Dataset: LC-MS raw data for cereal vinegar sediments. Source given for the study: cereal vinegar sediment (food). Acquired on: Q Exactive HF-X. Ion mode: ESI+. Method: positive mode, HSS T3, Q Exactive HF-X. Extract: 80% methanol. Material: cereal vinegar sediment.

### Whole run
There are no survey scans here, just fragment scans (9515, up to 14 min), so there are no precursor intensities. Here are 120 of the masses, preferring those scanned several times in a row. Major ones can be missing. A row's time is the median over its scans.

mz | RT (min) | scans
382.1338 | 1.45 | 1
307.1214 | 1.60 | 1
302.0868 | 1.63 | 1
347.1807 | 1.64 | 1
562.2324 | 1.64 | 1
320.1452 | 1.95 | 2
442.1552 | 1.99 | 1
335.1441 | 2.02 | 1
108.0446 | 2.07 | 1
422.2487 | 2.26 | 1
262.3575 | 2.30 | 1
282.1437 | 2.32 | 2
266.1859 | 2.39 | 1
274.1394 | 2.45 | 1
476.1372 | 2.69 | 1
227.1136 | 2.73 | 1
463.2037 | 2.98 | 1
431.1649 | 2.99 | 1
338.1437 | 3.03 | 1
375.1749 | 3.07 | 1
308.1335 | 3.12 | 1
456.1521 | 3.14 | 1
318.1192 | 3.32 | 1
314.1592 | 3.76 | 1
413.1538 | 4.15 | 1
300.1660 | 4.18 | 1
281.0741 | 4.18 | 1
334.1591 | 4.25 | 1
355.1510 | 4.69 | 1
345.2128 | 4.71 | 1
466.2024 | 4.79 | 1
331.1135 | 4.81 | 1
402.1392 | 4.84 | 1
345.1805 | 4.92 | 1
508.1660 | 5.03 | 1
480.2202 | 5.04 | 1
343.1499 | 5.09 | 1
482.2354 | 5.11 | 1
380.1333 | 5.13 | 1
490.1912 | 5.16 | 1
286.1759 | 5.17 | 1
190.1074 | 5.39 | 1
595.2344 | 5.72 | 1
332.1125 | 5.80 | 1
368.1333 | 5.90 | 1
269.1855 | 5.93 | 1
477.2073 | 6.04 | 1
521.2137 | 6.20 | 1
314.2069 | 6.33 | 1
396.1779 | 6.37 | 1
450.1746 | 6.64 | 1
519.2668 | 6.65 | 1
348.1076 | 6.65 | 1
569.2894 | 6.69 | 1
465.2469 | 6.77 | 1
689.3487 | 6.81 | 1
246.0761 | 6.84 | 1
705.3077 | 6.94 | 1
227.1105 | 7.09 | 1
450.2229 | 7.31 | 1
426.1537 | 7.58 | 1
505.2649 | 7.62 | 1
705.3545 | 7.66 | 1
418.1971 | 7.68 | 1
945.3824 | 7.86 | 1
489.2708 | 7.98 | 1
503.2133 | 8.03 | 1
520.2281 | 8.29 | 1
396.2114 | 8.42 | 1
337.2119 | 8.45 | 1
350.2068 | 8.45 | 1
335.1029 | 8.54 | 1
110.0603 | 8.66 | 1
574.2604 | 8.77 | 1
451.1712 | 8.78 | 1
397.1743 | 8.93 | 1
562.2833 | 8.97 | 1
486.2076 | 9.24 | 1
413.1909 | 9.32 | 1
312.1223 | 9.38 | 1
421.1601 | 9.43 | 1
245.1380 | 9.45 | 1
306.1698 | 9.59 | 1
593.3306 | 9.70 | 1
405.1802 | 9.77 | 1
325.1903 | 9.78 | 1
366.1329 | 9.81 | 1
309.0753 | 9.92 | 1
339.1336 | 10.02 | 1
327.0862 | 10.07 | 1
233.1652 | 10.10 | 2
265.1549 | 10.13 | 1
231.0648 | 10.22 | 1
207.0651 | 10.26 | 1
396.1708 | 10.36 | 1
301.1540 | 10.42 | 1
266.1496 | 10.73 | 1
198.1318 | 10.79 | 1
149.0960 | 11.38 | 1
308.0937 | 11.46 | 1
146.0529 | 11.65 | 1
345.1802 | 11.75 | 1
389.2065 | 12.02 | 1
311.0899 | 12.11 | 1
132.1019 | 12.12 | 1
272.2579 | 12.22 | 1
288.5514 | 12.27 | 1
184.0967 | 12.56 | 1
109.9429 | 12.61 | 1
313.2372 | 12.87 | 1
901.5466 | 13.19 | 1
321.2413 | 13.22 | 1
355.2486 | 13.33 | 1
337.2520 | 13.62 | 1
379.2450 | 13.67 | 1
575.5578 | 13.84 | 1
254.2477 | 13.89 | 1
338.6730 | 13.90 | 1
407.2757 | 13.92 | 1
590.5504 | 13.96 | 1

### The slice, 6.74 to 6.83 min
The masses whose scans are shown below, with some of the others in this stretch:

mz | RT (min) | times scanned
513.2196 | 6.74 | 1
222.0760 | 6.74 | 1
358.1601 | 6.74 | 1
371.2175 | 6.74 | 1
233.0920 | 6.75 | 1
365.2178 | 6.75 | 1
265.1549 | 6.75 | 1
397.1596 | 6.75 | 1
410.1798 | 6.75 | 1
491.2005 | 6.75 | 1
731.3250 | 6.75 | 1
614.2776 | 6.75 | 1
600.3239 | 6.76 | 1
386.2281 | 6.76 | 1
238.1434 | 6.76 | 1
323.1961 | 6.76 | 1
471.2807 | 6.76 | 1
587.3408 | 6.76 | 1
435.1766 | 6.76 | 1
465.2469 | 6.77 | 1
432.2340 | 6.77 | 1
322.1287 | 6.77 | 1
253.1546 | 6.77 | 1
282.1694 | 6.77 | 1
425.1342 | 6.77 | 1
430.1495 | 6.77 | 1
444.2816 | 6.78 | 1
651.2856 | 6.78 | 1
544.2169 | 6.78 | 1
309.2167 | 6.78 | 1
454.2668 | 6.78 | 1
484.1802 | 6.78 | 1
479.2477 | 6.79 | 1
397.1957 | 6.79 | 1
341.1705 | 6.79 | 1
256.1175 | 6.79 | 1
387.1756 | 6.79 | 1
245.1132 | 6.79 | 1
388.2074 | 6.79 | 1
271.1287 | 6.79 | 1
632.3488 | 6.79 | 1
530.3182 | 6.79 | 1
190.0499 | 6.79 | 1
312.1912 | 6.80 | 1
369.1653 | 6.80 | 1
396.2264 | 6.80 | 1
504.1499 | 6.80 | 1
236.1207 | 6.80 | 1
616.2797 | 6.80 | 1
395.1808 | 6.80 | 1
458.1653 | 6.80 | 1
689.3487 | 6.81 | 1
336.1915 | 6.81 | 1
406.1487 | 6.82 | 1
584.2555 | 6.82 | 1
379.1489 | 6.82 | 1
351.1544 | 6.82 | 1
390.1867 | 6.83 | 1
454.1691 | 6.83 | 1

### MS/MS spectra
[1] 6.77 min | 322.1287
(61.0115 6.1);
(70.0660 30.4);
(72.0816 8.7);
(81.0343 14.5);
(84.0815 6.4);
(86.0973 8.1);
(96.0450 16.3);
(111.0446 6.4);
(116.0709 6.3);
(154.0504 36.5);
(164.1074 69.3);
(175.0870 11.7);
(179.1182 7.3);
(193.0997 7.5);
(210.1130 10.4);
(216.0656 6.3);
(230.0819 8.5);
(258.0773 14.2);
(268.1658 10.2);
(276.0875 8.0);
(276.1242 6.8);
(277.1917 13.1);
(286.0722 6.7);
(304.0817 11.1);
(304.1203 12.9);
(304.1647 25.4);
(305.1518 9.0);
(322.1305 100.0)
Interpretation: Composition C16H20NO6+; not identified further. Confidence 0.99.
Peak assignments: 70.0660 = C4H8N+; 72.0816 = C4H10N+; 81.0343 = C5H5O+; 84.0815 = C5H10N+; 86.0973 = C5H12N+; 96.0450 = C5H6NO+; 111.0446 = C6H7O2+; 116.0709 = C5H10NO2+; 154.0504 = C7H8NO3+; 164.1074 = C10H14NO+; 210.1130 = C11H16NO3+; 216.0656 = C12H10NO3+; 230.0819 = C13H12NO3+ (C3H8O3 lost); 258.0773 = C14H12NO4+; 276.0875 = C14H14NO5+ (C2H6O lost); 276.1242 = C15H18NO4+ (CH2O2 lost); 304.1203 = C16H18NO5+ (H2O lost); 322.1305 = precursor

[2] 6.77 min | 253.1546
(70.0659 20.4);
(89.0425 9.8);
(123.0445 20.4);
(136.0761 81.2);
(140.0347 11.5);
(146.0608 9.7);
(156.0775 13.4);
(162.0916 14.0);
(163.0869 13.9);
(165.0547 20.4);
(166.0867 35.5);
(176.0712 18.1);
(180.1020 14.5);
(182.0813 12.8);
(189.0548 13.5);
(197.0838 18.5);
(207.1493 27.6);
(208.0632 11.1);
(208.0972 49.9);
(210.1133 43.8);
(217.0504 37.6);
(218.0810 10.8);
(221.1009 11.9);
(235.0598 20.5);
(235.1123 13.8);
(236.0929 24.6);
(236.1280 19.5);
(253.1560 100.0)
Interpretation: Tentative composition C13H21N2O3+. Confidence 0.90.
Peak assignments: 70.0659 = C4H8N+; 123.0445 = C7H7O2+; 136.0761 = C8H10NO+; 140.0347 = C6H6NO3+; 162.0916 = C10H12NO+ (C3H9NO2 lost); 163.0869 = C9H11N2O+ (C4H10O2 lost); 165.0547 = C9H9O3+ (C4H12N2 lost); 166.0867 = C9H12NO2+ (C4H9NO lost); 176.0712 = C10H10NO2+; 180.1020 = C10H14NO2+ (C3H7NO lost); 182.0813 = C9H12NO3+ (C4H9N lost); 207.1493 = C12H19N2O+ (CH2O2 lost); 208.0972 = C11H14NO3+ (C2H7N lost); 210.1133 = C11H16NO3+ (C2H5N lost); 253.1560 = precursor

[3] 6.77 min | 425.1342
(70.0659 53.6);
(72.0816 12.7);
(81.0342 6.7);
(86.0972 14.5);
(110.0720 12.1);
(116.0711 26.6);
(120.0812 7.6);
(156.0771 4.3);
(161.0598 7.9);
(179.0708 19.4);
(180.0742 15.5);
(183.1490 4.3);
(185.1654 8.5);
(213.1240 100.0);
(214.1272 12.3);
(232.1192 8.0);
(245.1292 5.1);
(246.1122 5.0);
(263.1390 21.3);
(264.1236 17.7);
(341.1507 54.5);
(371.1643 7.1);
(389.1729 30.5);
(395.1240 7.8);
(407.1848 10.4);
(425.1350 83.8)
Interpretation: Ranked ion formulas (unconfirmed): C22H21N2O7+ 0.53. If right, neutral C22H20N2O7, [M+H]+. Under C22H21N2O7+: fragments: 395.1240 C21H19N2O6+, 341.1507 C19H21N2O4+, 245.1292 C14H17N2O2+, 179.0708 C10H11O3+, 161.0598 C10H9O2+, 120.0812 C8H10N+, 116.0711 C5H10NO2+, 86.0972 C5H12N+, 81.0342 C5H5O+, 72.0816 C4H10N+, 70.0659 C4H8N+. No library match.

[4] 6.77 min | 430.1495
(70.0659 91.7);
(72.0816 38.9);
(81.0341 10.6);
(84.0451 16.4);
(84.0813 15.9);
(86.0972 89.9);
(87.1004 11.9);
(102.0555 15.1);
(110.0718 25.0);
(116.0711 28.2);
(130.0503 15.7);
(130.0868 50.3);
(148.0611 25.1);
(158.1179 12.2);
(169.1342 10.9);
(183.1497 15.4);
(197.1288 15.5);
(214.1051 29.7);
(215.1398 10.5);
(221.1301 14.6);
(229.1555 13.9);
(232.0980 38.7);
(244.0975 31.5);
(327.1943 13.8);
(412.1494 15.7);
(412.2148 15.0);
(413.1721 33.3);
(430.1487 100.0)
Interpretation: Small ions: 169.1342 C9H17N2O+, 158.1179 C8H16NO2+, 148.0611 C5H10NO4+, 130.0868 C6H12NO2+, 130.0503 C5H8NO3+, 116.0711 C5H10NO2+, 110.0718 C5H8N3+, 102.0555 C4H8NO2+, 86.0972 C5H12N+, 84.0813 C5H10N+, 84.0451 C4H6NO+, 81.0341 C5H5O+, 72.0816 C4H10N+, 70.0659 C4H8N+. Commonly read as 110.0718 (histidine immonium), 86.0972 (leucine or isoleucine immonium), 84.0813 (lysine or pipecolate immonium), though other structures fit. Formula: undetermined. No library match.

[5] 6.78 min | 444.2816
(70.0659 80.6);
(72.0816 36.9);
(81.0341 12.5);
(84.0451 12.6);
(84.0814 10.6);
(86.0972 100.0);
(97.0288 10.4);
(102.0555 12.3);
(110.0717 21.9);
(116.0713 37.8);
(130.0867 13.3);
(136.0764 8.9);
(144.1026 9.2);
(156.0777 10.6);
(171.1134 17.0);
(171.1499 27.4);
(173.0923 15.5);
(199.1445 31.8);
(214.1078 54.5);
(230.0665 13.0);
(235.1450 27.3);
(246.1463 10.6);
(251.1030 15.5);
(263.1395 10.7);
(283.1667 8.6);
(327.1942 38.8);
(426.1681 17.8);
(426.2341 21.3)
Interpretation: Small ions: 173.0923 C7H13N2O3+, 171.1499 C9H19N2O+, 171.1134 C8H15N2O2+, 156.0777 C6H10N3O2+, 144.1026 C7H14NO2+, 136.0764 C8H10NO+, 130.0867 C6H12NO2+, 116.0713 C5H10NO2+, 110.0717 C5H8N3+, 102.0555 C4H8NO2+, 97.0288 C5H5O2+, 86.0972 C5H12N+, 84.0814 C5H10N+, 84.0451 C4H6NO+, 81.0341 C5H5O+, 72.0816 C4H10N+, 70.0659 C4H8N+. Commonly read as 110.0717 (histidine immonium), 86.0972 (leucine or isoleucine immonium), 70.0659 (proline immonium), though other structures fit. Ranked ion formulas (unconfirmed): C20H38N5O6+ 0.19. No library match.

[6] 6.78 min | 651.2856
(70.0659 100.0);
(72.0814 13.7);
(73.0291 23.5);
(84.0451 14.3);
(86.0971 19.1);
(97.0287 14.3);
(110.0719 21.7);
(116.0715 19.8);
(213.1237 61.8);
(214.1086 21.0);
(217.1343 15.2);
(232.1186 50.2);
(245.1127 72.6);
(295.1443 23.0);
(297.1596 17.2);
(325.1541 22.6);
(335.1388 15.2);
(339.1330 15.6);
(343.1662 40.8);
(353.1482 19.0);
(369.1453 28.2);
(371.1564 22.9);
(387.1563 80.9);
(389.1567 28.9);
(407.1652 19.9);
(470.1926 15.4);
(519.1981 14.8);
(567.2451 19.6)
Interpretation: Small ions: 116.0715 C5H10NO2+, 110.0719 C5H8N3+, 97.0287 C5H5O2+, 86.0971 C5H12N+, 84.0451 C4H6NO+, 73.0291 C3H5O2+, 72.0814 C4H10N+, 70.0659 C4H8N+. Commonly read as 110.0719 (histidine immonium), 86.0971 (leucine or isoleucine immonium), 70.0659 (proline immonium), though other structures fit. Formula: undetermined. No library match.

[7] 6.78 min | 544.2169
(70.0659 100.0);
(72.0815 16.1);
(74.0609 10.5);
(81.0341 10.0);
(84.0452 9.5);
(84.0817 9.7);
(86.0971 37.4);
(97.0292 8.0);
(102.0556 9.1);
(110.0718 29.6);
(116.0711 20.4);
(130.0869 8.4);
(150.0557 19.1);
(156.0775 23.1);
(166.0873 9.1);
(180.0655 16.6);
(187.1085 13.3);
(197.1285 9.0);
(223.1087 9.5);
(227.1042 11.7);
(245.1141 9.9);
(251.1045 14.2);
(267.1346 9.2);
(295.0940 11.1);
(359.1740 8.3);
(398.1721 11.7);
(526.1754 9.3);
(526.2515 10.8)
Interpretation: Small ions: 166.0873 C9H12NO2+, 156.0775 C6H10N3O2+, 130.0869 C6H12NO2+, 116.0711 C5H10NO2+, 110.0718 C5H8N3+, 102.0556 C4H8NO2+, 97.0292 C5H5O2+, 86.0971 C5H12N+, 84.0817 C5H10N+, 84.0452 C4H6NO+, 81.0341 C5H5O+, 74.0609 C3H8NO+, 72.0815 C4H10N+, 70.0659 C4H8N+. Commonly read as 110.0718 (histidine immonium), 86.0971 (leucine or isoleucine immonium), 70.0659 (proline immonium), though other structures fit. Formula: undetermined. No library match.

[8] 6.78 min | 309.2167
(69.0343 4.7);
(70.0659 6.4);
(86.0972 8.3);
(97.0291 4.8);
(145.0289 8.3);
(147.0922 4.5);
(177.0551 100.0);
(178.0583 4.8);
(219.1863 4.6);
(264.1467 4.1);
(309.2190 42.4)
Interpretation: Tentative composition C17H29N2O3+. Much of the strong signal is not assigned to this ion.

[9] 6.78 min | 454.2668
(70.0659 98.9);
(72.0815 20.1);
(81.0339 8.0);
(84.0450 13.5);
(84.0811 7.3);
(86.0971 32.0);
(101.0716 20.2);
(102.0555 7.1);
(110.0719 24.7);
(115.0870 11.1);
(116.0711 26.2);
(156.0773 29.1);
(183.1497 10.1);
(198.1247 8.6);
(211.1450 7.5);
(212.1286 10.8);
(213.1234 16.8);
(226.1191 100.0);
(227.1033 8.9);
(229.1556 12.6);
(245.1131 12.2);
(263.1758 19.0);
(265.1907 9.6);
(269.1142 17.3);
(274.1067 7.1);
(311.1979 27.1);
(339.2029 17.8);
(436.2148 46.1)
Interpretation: Small ions: 156.0773 C6H10N3O2+, 116.0711 C5H10NO2+, 115.0870 C5H11N2O+, 110.0719 C5H8N3+, 102.0555 C4H8NO2+, 101.0716 C4H9N2O+, 86.0971 C5H12N+, 84.0811 C5H10N+, 84.0450 C4H6NO+, 81.0339 C5H5O+, 72.0815 C4H10N+, 70.0659 C4H8N+. Commonly read as 110.0719 (histidine immonium), 86.0971 (leucine or isoleucine immonium), 70.0659 (proline immonium), though other structures fit. Formula: undetermined. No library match.

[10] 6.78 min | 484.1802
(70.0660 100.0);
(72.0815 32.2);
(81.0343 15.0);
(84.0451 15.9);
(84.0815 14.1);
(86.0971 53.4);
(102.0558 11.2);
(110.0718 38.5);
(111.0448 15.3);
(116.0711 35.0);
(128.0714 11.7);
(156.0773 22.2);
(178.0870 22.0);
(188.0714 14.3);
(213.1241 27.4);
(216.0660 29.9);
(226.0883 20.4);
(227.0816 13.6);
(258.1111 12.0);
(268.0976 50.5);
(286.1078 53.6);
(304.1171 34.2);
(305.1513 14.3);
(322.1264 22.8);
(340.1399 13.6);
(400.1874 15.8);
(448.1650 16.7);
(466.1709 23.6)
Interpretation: Small ions: 156.0773 C6H10N3O2+, 128.0714 C6H10NO2+, 116.0711 C5H10NO2+, 111.0448 C6H7O2+, 110.0718 C5H8N3+, 102.0558 C4H8NO2+, 86.0971 C5H12N+, 84.0815 C5H10N+, 84.0451 C4H6NO+, 81.0343 C5H5O+, 72.0815 C4H10N+, 70.0660 C4H8N+. Commonly read as 110.0718 (histidine immonium), 86.0971 (leucine or isoleucine immonium), 84.0451 (glutamate or glutamine fragment), though other structures fit. Ranked ion formulas (unconfirmed): C21H27N5NaO7+ 0.20. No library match.

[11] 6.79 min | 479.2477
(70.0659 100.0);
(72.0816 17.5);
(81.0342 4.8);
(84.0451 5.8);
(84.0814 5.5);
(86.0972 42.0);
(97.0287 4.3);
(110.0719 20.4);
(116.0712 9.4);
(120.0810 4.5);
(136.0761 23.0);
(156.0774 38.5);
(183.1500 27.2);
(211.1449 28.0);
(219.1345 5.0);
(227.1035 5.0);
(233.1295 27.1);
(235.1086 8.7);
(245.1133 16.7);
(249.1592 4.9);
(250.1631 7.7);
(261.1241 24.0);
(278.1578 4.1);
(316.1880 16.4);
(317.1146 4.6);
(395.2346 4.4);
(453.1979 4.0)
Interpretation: Small ions: 156.0774 C6H10N3O2+, 136.0761 C8H10NO+, 116.0712 C5H10NO2+, 110.0719 C5H8N3+, 86.0972 C5H12N+, 84.0814 C5H10N+, 84.0451 C4H6NO+, 72.0816 C4H10N+, 70.0659 C4H8N+. Commonly read as 136.0761 (tyrosine immonium), 110.0719 (histidine immonium), 86.0972 (leucine or isoleucine immonium), though other structures fit. Formula: undetermined. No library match.

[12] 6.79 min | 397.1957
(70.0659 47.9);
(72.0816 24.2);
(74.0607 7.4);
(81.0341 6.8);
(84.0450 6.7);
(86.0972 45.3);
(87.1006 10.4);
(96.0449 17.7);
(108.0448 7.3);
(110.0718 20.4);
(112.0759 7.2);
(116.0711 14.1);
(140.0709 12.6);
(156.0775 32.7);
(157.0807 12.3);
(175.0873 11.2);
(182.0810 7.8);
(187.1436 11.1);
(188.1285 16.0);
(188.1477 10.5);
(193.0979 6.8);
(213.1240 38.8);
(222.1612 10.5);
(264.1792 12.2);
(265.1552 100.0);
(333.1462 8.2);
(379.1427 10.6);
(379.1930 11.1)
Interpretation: Mass differences fit C5H8O4 to 265.1552. Small ions: 156.0775 C6H10N3O2+, 140.0709 C7H10NO2+, 116.0711 C5H10NO2+, 112.0759 C6H10NO+, 110.0718 C5H8N3+, 108.0448 C6H6NO+, 96.0449 C5H6NO+, 86.0972 C5H12N+, 84.0450 C4H6NO+, 81.0341 C5H5O+, 74.0607 C3H8NO+, 72.0816 C4H10N+, 70.0659 C4H8N+. Commonly read as 110.0718 (histidine immonium), 86.0972 (leucine or isoleucine immonium), 70.0659 (proline immonium), though other structures fit. Formula: undetermined. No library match.

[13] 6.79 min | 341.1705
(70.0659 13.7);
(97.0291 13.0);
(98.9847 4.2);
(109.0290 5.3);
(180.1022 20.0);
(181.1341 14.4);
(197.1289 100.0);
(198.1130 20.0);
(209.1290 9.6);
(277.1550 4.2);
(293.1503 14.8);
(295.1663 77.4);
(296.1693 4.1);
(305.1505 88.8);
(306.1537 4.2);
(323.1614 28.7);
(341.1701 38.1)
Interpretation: Composition C16H25N2O6+; not identified further. Confidence 1.00.
Peak assignments: 70.0659 = C4H8N+; 97.0291 = C5H5O2+; 109.0290 = C6H5O2+; 180.1022 = C10H14NO2+; 181.1341 = C10H17N2O+; 197.1289 = C10H17N2O2+; 198.1130 = C10H16NO3+; 209.1290 = C11H17N2O2+; 277.1550 = C15H21N2O3+ (CH2O2 + H2O lost); 293.1503 = C15H21N2O4+ (CH4O2 lost); 295.1663 = C15H23N2O4+ (CH2O2 lost); 305.1505 = C16H21N2O4+ (2 H2O lost); 323.1614 = C16H23N2O5+ (H2O lost); 341.1701 = precursor
Chance of each structure for C16H24N2O6 [M+H]+: Miridesap, O=C(O)C1CCCN1C(=O)CCCCC(=O)N1CCCC1C(=O)O (0.18); other (0.82)

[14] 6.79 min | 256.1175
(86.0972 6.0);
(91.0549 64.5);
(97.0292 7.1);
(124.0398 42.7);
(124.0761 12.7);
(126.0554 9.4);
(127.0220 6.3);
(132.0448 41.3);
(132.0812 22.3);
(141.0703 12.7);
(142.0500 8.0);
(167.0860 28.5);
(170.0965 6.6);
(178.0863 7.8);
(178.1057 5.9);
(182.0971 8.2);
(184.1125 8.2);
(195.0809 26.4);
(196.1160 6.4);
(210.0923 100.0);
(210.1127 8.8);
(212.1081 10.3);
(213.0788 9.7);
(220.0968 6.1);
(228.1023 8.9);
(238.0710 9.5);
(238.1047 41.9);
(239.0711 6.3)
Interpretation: C12H18NO5+; most likely C12H17NO5 as [M+H]+. No structure assigned.

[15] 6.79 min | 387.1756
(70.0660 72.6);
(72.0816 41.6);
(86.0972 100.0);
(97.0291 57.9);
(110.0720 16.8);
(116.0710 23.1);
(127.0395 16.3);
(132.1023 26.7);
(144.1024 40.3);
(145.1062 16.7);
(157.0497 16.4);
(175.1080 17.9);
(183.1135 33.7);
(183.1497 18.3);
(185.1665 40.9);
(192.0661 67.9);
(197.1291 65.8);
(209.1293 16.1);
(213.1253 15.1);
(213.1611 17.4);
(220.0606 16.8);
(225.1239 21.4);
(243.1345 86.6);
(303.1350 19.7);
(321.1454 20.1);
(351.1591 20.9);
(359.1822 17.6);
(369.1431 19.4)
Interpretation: Tentative composition C17H27N2O8+. Another ion of the same compound would help confirm this. Confidence 0.70.
Peak assignments: 70.0660 = C4H8N+; 72.0816 = C4H10N+; 86.0972 = C5H12N+; 97.0291 = C5H5O2+; 116.0710 = C5H10NO2+; 127.0395 = C6H7O3+; 132.1023 = C6H14NO2+; 144.1024 = C7H14NO2+; 157.0497 = C7H9O4+; 175.1080 = C7H15N2O3+; 183.1135 = C9H15N2O2+; 183.1497 = C10H19N2O+; 185.1665 = C10H21N2O+; 192.0661 = C10H10NO3+; 197.1291 = C10H17N2O2+; 209.1293 = C11H17N2O2+; 213.1611 = C11H21N2O2+; 225.1239 = C11H17N2O3+; 243.1345 = C11H19N2O4+; 303.1350 = C16H19N2O4+; 321.1454 = C16H21N2O5+; 359.1822 = C16H27N2O7+ (CO lost); 369.1431 = C17H23NO8+•

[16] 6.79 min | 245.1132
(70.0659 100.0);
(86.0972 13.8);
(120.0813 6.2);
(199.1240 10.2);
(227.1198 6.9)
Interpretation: Composition C10H17N2O5+; not identified further. May be an in-source fragment. Confidence 1.00.
Peak assignments: 70.0659 = C4H8N+; 86.0972 = C5H12N+; 120.0813 = C8H10N+

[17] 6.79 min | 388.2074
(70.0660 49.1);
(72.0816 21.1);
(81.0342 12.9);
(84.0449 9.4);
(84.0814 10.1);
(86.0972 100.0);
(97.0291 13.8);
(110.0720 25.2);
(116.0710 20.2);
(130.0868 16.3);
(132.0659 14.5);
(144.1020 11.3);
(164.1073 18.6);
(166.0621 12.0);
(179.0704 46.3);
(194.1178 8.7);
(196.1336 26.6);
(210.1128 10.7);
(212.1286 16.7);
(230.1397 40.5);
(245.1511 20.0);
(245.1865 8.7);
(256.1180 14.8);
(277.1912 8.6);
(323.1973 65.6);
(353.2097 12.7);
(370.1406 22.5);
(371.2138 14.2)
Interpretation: C17H30N3O7+; most likely C17H29N3O7 as [M+H]+. No structure assigned. This scan alone may not settle the call. Confidence 0.78.
Peak assignments: 70.0660 = C4H8N+; 72.0816 = C4H10N+; 81.0342 = C5H5O+; 84.0449 = C4H6NO+; 84.0814 = C5H10N+; 86.0972 = C5H12N+; 97.0291 = C5H5O2+; 110.0720 = C5H8N3+; 116.0710 = C5H10NO2+; 130.0868 = C6H12NO2+; 132.0659 = C5H10NO3+; 144.1020 = C7H14NO2+; 164.1073 = C10H14NO+; 166.0621 = C7H8N3O2+; 179.0704 = C10H11O3+; 194.1178 = C11H16NO2+; 196.1336 = C11H18NO2+; 210.1128 = C11H16NO3+; 212.1286 = C11H18NO3+; 230.1397 = C11H20NO4+; 245.1511 = C11H21N2O4+; 245.1865 = C12H25N2O3+

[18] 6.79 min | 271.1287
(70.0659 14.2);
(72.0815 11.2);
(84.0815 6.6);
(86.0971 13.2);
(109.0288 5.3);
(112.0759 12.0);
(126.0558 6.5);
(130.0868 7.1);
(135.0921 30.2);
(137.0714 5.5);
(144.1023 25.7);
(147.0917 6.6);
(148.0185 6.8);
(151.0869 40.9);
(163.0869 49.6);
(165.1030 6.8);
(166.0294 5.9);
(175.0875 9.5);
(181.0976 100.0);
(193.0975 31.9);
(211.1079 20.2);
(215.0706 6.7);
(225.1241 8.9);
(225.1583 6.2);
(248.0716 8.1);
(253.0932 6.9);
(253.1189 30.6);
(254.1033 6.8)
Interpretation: C12H19N2O5+; most likely C12H18N2O5 as [M+H]+. No structure assigned. Confidence 0.85.
Peak assignments: 70.0659 = C4H8N+; 72.0815 = C4H10N+; 84.0815 = C5H10N+; 86.0971 = C5H12N+; 109.0288 = C6H5O2+; 112.0759 = C6H10NO+; 126.0558 = C6H8NO2+; 130.0868 = C6H12NO2+; 135.0921 = C8H11N2+; 137.0714 = C7H9N2O+; 144.1023 = C7H14NO2+; 147.0917 = C9H11N2+; 151.0869 = C8H11N2O+; 163.0869 = C9H11N2O+; 165.1030 = C9H13N2O+; 175.0875 = C10H11N2O+; 181.0976 = C9H13N2O2+ (C3H6O3 lost); 193.0975 = C10H13N2O2+ (C2H6O3 lost); 211.1079 = C10H15N2O3+ (C2H4O2 lost); 225.1241 = C11H17N2O3+ (CH2O2 lost); 253.1189 = C12H17N2O4+ (H2O lost); 254.1033 = C12H16NO5+ (NH3 lost)

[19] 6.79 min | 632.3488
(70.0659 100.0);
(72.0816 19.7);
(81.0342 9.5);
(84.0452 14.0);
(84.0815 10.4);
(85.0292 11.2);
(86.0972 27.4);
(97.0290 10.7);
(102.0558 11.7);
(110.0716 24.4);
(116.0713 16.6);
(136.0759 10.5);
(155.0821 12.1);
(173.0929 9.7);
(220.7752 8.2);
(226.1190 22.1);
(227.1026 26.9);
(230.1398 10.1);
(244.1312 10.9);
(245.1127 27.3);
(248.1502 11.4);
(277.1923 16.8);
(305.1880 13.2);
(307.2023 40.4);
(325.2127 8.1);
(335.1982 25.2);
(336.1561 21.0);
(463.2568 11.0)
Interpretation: Small ions: 173.0929 C7H13N2O3+, 155.0821 C7H11N2O2+, 136.0759 C8H10NO+, 116.0713 C5H10NO2+, 110.0716 C5H8N3+, 102.0558 C4H8NO2+, 97.0290 C5H5O2+, 86.0972 C5H12N+, 85.0292 C4H5O2+, 84.0815 C5H10N+, 84.0452 C4H6NO+, 81.0342 C5H5O+, 72.0816 C4H10N+, 70.0659 C4H8N+. Commonly read as 110.0716 (histidine immonium), 86.0972 (leucine or isoleucine immonium), 70.0659 (proline immonium), though other structures fit. Formula: undetermined. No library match.

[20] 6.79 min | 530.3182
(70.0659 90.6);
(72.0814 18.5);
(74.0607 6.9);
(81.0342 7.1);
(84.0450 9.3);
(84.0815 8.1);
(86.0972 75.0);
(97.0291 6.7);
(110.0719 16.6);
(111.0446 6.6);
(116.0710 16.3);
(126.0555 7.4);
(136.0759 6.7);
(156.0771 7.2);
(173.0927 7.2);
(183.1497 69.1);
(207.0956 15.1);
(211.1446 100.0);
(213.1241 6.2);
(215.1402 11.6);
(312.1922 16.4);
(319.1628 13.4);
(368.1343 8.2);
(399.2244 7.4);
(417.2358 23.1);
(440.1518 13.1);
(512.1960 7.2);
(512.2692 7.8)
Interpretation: C24H44N5O8+; most likely C24H43N5O8 as [M+H]+. No structure assigned. Confidence 0.99.
Peak assignments: 70.0659 = C4H8N+; 72.0814 = C4H10N+; 74.0607 = C3H8NO+; 81.0342 = C5H5O+; 84.0450 = C4H6NO+; 84.0815 = C5H10N+; 86.0972 = C5H12N+; 97.0291 = C5H5O2+; 110.0719 = C5H8N3+; 111.0446 = C6H7O2+; 116.0710 = C5H10NO2+; 126.0555 = C6H8NO2+; 136.0759 = C8H10NO+; 156.0771 = C6H10N3O2+; 173.0927 = C7H13N2O3+; 183.1497 = C10H19N2O+; 211.1446 = C11H19N2O2+; 213.1241 = C10H17N2O3+; 215.1402 = C10H19N2O3+; 312.1922 = C15H26N3O4+; 319.1628 = C12H23N4O6+; 399.2244 = C18H31N4O6+; 417.2358 = C18H33N4O7+

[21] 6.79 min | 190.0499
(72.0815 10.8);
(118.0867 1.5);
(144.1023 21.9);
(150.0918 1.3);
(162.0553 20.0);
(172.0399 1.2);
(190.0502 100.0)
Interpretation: C10H8NO3+; most likely C10H7NO3 as [M+H]+. No structure assigned.

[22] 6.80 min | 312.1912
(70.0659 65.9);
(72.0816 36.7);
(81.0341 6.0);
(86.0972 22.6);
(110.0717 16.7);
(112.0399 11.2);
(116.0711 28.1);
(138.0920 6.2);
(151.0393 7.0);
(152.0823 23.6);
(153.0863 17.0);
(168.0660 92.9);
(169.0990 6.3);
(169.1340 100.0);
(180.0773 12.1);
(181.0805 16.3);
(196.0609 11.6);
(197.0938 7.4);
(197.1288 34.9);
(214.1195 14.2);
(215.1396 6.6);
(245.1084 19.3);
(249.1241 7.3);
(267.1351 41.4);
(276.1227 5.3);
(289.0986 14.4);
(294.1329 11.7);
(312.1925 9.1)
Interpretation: C15H26N3O4+; most likely C15H25N3O4 as [M+H]+. No structure assigned. Confidence 0.95.
Peak assignments: 70.0659 = C4H8N+; 72.0816 = C4H10N+; 81.0341 = C5H5O+; 86.0972 = C5H12N+; 110.0717 = C5H8N3+; 112.0399 = C5H6NO2+; 116.0711 = C5H10NO2+; 138.0920 = C8H12NO+; 151.0393 = C8H7O3+; 152.0823 = C7H10N3O+; 168.0660 = C8H10NO3+; 169.1340 = C9H17N2O+; 180.0773 = C8H10N3O2+; 196.0609 = C9H10NO4+; 197.0938 = C9H13N2O3+; 197.1288 = C10H17N2O2+; 214.1195 = C9H16N3O3+ (C6H10O lost); 215.1396 = C10H19N2O3+ (C5H7NO lost); 249.1241 = C13H17N2O3+; 267.1351 = C13H19N2O4+ (C2H7N lost); 312.1925 = precursor

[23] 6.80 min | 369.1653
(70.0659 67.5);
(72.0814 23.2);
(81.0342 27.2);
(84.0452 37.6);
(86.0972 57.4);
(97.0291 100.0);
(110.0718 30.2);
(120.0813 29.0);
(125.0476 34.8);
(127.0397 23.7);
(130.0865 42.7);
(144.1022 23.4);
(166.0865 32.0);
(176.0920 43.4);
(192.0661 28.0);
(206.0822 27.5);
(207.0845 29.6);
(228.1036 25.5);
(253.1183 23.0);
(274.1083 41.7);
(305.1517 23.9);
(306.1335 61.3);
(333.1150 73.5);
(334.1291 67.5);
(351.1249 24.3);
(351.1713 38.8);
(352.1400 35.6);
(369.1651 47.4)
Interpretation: C17H25N2O7+; most likely C17H24N2O7 as [M+H]+. No structure assigned. Confidence 0.75.
Peak assignments: 70.0659 = C4H8N+; 72.0814 = C4H10N+; 81.0342 = C5H5O+; 84.0452 = C4H6NO+; 86.0972 = C5H12N+; 97.0291 = C5H5O2+; 120.0813 = C8H10N+; 125.0476 = C6H7NO2+•; 127.0397 = C6H7O3+; 130.0865 = C6H12NO2+; 144.1022 = C7H14NO2+; 166.0865 = C9H12NO2+; 176.0920 = C7H14NO4+; 192.0661 = C10H10NO3+; 206.0822 = C11H12NO3+; 228.1036 = C14H14NO2+; 274.1083 = C15H16NO4+; 305.1517 = C16H21N2O4+ (CH2O2 + H2O lost); 334.1291 = C17H20NO6+ (H2O + NH3 lost); 352.1400 = C17H22NO7+ (NH3 lost); 369.1651 = precursor

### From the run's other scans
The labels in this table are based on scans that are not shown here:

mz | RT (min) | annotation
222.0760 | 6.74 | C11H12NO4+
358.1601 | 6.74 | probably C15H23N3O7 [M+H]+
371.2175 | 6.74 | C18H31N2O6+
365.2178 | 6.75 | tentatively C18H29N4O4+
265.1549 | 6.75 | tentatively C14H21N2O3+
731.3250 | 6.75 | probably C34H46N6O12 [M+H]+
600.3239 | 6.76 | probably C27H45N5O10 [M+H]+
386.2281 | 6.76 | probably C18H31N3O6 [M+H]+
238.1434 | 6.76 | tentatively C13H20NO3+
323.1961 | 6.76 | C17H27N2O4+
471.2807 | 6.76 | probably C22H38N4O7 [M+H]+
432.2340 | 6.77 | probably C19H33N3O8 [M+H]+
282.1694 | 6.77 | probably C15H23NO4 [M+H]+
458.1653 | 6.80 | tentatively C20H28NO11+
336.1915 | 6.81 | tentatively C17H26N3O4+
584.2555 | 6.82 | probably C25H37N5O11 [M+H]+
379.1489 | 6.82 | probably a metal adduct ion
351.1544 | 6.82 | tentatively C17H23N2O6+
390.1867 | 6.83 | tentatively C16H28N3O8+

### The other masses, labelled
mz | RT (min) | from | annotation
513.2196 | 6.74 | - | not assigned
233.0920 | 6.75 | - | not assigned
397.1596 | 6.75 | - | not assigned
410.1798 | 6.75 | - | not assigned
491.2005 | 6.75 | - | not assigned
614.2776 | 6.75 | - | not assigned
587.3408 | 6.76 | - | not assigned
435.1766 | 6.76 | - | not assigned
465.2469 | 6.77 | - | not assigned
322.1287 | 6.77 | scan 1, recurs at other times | C16H20NO6+ (perhaps background, or a peak's tail)
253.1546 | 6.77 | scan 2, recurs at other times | tentatively C13H21N2O3+ (perhaps background, or a peak's tail)
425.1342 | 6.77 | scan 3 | not assigned
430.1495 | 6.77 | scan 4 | not assigned
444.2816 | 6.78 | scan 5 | not assigned
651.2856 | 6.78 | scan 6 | not assigned
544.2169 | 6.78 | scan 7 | not assigned
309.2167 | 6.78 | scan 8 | tentatively C17H29N2O3+ (the spectrum may be mixed)
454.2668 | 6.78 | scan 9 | not assigned
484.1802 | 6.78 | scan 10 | not assigned
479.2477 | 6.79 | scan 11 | not assigned
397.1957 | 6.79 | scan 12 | not assigned
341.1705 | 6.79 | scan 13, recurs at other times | C16H25N2O6+ (perhaps background, or a peak's tail)
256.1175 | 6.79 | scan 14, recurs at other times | probably C12H17NO5 [M+H]+ (perhaps background, or a peak's tail)
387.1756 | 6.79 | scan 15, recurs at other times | tentatively C17H27N2O8+ (perhaps background, or a peak's tail)
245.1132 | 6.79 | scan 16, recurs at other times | C10H17N2O5+ (perhaps background, or a peak's tail)
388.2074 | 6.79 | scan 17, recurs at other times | probably C17H29N3O7 [M+H]+ (perhaps background, or a peak's tail)
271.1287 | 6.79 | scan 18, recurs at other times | probably C12H18N2O5 [M+H]+ (perhaps background, or a peak's tail)
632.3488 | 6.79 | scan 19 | not assigned
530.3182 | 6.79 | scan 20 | probably C24H43N5O8 [M+H]+
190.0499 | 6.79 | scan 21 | probably C10H7NO3 [M+H]+
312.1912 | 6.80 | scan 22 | probably C15H25N3O4 [M+H]+
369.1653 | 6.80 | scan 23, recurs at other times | probably C17H24N2O7 [M+H]+ (perhaps background, or a peak's tail)
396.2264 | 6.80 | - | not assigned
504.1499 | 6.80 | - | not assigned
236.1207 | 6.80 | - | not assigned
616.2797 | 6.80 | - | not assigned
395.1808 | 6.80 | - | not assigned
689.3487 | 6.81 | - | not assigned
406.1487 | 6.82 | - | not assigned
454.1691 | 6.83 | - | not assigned